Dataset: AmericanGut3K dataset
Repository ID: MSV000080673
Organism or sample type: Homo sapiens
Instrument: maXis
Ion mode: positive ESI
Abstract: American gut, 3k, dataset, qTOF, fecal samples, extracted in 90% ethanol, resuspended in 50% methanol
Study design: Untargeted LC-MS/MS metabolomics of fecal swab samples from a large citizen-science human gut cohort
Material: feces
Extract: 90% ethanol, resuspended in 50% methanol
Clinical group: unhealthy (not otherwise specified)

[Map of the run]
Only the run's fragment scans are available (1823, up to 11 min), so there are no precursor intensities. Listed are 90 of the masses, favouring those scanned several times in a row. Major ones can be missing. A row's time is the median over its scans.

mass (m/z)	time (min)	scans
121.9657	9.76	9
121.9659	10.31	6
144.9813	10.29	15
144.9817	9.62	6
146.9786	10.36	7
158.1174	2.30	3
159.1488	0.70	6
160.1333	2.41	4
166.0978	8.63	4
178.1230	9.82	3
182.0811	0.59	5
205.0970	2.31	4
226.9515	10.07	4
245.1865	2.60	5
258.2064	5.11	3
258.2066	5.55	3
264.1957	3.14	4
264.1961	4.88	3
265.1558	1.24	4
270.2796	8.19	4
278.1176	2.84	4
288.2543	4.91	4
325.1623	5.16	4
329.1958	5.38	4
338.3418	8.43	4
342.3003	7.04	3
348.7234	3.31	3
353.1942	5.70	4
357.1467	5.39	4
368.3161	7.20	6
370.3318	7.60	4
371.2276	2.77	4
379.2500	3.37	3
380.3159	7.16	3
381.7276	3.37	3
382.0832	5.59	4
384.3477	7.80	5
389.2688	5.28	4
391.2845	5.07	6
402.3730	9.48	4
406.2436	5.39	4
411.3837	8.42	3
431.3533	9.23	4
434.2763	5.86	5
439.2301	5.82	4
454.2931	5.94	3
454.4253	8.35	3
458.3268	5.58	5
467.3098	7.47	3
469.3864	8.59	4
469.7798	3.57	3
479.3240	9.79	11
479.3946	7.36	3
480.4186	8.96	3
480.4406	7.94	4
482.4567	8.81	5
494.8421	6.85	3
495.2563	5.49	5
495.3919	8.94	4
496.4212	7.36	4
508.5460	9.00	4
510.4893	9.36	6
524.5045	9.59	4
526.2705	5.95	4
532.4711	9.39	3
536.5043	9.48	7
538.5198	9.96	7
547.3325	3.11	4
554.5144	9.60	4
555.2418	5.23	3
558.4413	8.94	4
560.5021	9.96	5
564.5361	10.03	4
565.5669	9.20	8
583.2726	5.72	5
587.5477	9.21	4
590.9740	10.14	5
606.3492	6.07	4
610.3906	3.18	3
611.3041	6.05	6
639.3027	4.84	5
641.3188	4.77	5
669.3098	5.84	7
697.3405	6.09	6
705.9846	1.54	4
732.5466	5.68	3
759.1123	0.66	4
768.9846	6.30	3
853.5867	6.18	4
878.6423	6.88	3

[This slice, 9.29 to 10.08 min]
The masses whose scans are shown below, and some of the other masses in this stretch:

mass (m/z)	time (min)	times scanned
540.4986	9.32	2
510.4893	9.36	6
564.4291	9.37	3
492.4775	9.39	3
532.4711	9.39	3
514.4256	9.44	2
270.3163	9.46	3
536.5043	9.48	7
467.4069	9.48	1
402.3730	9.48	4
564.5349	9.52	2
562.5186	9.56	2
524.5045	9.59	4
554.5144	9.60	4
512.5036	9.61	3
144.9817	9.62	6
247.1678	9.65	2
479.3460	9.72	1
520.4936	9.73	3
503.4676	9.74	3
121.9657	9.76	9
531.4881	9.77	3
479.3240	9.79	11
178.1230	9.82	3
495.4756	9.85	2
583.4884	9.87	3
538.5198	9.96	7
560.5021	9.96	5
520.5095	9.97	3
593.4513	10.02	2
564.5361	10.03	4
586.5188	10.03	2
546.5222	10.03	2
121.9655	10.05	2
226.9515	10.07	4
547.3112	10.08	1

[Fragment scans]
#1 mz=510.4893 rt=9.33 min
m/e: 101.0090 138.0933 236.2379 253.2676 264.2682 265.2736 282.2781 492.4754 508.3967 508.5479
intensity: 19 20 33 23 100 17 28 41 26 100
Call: [M+H]+ of Cer 32:1;O2, C32H63NO3 (rule-based lipid annotation). Only the total of carbons and double bonds is known.
Fragment ions:
- 236.2379 C16H30N+
- 264.2682 C18H34N+
- 282.2781 C18H36NO+
- 492.4754 C32H62NO2+ (H2O lost)

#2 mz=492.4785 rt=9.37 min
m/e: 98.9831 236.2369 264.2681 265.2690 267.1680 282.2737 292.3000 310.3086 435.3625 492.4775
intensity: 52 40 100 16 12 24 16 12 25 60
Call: Comes out with scan 1, and together they fit one molecule, C32H63NO3, as [M+H]+ there and [M+H-H2O]+ here. That would make the ion C32H62NO2+.
Fragment ions:
- 236.2369 C16H30N+
- 264.2681 C18H34N+
- 292.3000 C20H38N+
- 310.3086 C20H40NO+
- 492.4775 precursor

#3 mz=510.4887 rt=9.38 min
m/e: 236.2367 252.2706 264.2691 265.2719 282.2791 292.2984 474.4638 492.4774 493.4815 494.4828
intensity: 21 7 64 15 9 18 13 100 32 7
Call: Cer 32:1;O2, C32H63NO3, [M+H]+; ceramide by its class-specific fragments.
Fragment ions:
- 236.2367 C16H30N+
- 264.2691 C18H34N+
- 282.2791 C18H36NO+
- 292.2984 C20H38N+
- 474.4638 C32H60NO+ (2 H2O lost)
- 492.4774 C32H62NO2+ (H2O lost)

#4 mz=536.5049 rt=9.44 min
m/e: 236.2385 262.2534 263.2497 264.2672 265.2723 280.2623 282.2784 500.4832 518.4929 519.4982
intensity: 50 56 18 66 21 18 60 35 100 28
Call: Lipid: Cer 34:2;O2 (C34H65NO3, [M+H]+). Sum composition; the individual chains are not resolved.
Fragment ions:
- 262.2534 C18H32N+
- 264.2672 C18H34N+
- 280.2623 C18H34NO+
- 282.2784 C18H36NO+
- 500.4832 C34H62NO+ (2 H2O lost)
- 518.4929 C34H64NO2+ (H2O lost)

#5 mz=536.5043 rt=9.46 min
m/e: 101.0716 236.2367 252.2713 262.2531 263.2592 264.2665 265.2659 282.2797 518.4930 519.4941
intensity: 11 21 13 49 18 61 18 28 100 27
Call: [M+H]+ of Cer 34:2;O2, C34H65NO3 (rule-based lipid annotation). Only the total of carbons and double bonds is known.
Fragment ions:
- 236.2367 C16H30N+
- 262.2531 C18H32N+
- 282.2797 C18H36NO+
- 518.4930 C34H64NO2+ (H2O lost)

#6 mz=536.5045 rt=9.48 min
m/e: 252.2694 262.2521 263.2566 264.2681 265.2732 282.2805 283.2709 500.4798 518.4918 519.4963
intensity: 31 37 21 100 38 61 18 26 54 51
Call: Fragments are those of a ceramide. Mass fits Cer 34:2;O2, C34H65NO3, as [M+H]+. Sum composition; the individual chains are not resolved.
Fragment ions:
- 252.2694 C17H34N+
- 262.2521 C18H32N+
- 264.2681 C18H34N+
- 500.4798 C34H62NO+ (2 H2O lost)
- 518.4918 C34H64NO2+ (H2O lost)

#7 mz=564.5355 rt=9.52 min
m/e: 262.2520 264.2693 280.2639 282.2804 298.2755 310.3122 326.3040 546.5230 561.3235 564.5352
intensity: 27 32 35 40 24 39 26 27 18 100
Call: Lipid: Cer 36:2;O2 (C36H69NO3, [M+H]+). Sum composition; the individual chains are not resolved.
Fragment ions:
- 262.2520 C18H32N+
- 264.2693 C18H34N+
- 280.2639 C18H34NO+
- 326.3040 C20H40NO2+
- 546.5230 C36H68NO2+ (H2O lost)
- 564.5352 precursor

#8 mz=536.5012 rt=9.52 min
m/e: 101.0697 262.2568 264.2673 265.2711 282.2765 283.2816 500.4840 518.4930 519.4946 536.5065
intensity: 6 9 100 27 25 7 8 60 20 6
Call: Cer 18:1;O2/16:1, C34H65NO3, [M+H]+; ceramide by its class-specific fragments. Double-bond positions are not determined.
Fragment ions:
- 264.2673 C18H34N+
- 500.4840 C34H62NO+ (2 H2O lost)
- 518.4930 C34H64NO2+ (H2O lost)
- 536.5065 precursor

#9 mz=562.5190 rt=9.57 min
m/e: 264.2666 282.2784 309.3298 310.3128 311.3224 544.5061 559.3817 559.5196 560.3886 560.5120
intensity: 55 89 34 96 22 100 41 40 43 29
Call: ceramide; Cer 18:1;O2/18:2; C36H67NO3; [M+H]+. Double-bond positions are not determined.
Fragment ions:
- 264.2666 C18H34N+
- 282.2784 C18H36NO+
- 544.5061 C36H66NO2+ (H2O lost)

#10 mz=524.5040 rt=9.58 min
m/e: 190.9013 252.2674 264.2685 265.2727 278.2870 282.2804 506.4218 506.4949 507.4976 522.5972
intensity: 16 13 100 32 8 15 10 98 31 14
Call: ceramide; Cer 18:1;O2/15:0; C33H65NO3; [M+H]+.
Fragment ions:
- 252.2674 C17H34N+
- 264.2685 C18H34N+
- 506.4949 C33H64NO2+ (H2O lost)

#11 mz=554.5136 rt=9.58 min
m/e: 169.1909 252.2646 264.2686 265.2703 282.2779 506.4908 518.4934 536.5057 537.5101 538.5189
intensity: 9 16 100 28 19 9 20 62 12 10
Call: Likely formula C34H67NO4 ([M+H]+, ion C34H68NO4+). (p = 0.96). Likely class: Organooxygen compounds.
Fragment ions:
- 264.2686 C18H34N+
- 282.2779 C18H36NO+
- 506.4908 C33H64NO2+ (CH4O2 lost)
- 518.4934 C34H64NO2+ (2 H2O lost)
- 536.5057 C34H66NO3+ (H2O lost)

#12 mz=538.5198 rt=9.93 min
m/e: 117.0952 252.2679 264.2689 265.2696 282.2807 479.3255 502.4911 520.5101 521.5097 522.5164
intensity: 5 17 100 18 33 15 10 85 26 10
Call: The fragments point to ceramide: Cer 18:1;O2/16:0, C34H67NO3, [M+H]+. Double-bond positions are not determined.
Fragment ions:
- 252.2679 C17H34N+
- 264.2689 C18H34N+
- 520.5101 C34H66NO2+ (H2O lost)

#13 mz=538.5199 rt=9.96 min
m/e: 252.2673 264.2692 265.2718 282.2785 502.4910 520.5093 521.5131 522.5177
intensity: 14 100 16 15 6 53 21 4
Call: [M+H]+ of Cer 18:1;O2/16:0, C34H67NO3 (rule-based lipid annotation).
Fragment ions:
- 252.2673 C17H34N+
- 264.2692 C18H34N+
- 282.2785 C18H36NO+
- 520.5093 C34H66NO2+ (H2O lost)

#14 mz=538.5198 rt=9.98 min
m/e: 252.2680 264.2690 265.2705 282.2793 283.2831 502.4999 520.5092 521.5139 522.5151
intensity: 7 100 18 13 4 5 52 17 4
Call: Cer 18:1;O2/16:0, C34H67NO3, [M+H]+; ceramide by its class-specific fragments. Double-bond positions are not determined.
Fragment ions:
- 252.2680 C17H34N+
- 264.2690 C18H34N+
- 282.2793 C18H36NO+
- 502.4999 C34H64NO+ (2 H2O lost)
- 520.5092 C34H66NO2+ (H2O lost)

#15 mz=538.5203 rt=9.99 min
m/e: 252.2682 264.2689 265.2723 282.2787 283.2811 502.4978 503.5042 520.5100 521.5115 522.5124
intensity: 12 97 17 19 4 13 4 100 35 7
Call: Cer 18:1;O2/16:0, C34H67NO3, [M+H]+; ceramide by its class-specific fragments.
Fragment ions:
- 252.2682 C17H34N+
- 264.2689 C18H34N+
- 282.2787 C18H36NO+
- 502.4978 C34H64NO+ (2 H2O lost)
- 520.5100 C34H66NO2+ (H2O lost)

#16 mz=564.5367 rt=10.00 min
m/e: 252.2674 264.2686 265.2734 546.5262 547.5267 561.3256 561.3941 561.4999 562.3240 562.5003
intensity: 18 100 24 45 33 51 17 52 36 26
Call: ceramide; Cer 18:1;O2/18:1; C36H69NO3; [M+H]+.
Fragment ions:
- 252.2674 C17H34N+
- 264.2686 C18H34N+
- 546.5262 C36H68NO2+ (H2O lost)

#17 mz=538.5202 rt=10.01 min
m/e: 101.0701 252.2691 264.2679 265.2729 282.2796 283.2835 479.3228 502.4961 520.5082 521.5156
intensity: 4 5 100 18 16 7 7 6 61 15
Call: Level 3: Cer 18:1;O2/16:0 | C34H67NO3 | [M+H]+.
Fragment ions:
- 252.2691 C17H34N+
- 264.2679 C18H34N+
- 282.2796 C18H36NO+
- 502.4961 C34H64NO+ (2 H2O lost)
- 520.5082 C34H66NO2+ (H2O lost)

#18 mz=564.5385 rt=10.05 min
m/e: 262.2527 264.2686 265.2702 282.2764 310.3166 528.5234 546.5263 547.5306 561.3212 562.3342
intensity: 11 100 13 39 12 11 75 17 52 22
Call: Likely formula C36H69NO3 ([M+H]+, ion C36H70NO3+). (p = 0.95).
Fragment ions:
- 262.2527 C18H32N+
- 264.2686 C18H34N+
- 546.5263 C36H68NO2+ (H2O lost)

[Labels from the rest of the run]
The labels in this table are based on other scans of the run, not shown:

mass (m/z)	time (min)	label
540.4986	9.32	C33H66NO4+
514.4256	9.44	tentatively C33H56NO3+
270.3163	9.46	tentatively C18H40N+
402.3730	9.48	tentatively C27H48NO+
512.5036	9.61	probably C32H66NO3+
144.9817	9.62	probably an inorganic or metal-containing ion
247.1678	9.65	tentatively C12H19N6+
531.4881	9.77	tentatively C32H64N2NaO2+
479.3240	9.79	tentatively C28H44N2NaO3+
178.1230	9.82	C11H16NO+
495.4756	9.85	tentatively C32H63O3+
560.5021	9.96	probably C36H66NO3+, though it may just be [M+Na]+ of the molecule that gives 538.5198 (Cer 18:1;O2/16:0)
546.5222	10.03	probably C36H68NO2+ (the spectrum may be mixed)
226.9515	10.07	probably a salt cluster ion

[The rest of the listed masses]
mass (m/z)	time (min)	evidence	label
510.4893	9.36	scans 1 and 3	Cer 32:1;O2, C32H63NO3 [M+H]+
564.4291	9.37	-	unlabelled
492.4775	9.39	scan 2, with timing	probably [M+H-H2O]+ of the molecule that gives 510.4893 (Cer 32:1;O2)
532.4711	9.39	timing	probably [M+Na]+ of the molecule that gives 510.4893 (Cer 32:1;O2)
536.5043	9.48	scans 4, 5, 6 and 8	Cer 34:2;O2, C34H65NO3 [M+H]+
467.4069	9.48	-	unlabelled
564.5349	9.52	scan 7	Cer 36:2;O2, C36H69NO3 [M+H]+
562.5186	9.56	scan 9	Cer 18:1;O2/18:2, C36H67NO3 [M+H]+
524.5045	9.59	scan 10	Cer 18:1;O2/15:0, C33H65NO3 [M+H]+
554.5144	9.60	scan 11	probably C34H67NO4 [M+H]+
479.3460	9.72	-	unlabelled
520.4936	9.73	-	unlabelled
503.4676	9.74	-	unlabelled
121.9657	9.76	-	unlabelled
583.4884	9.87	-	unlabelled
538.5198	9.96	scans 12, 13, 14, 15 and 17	Cer 18:1;O2/16:0, C34H67NO3 [M+H]+
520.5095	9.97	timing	probably [M+H-H2O]+ of the molecule that gives 538.5198 (Cer 18:1;O2/16:0)
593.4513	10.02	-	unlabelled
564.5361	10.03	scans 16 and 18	Cer 18:1;O2/18:1, C36H69NO3 [M+H]+
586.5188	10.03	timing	probably [M+Na]+ of the molecule that gives 564.5361 (Cer 18:1;O2/18:1)
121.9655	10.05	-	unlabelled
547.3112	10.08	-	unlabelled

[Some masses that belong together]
- At 9.36 min, 3 masses probably come from one molecule, Cer 32:1;O2 (C32H63NO3): 510.4893 [M+H]+, 532.4711 [M+Na]+ and 492.4775 [M+H-H2O]+.
- At 9.96 min, 2 masses probably come from one molecule, Cer 18:1;O2/16:0 (C34H67NO3): 538.5198 [M+H]+ and 520.5095 [M+H-H2O]+.
- At 10.03 min, 2 masses probably come from one molecule, Cer 18:1;O2/18:1 (C36H69NO3): 564.5361 [M+H]+ and 586.5188 [M+Na]+.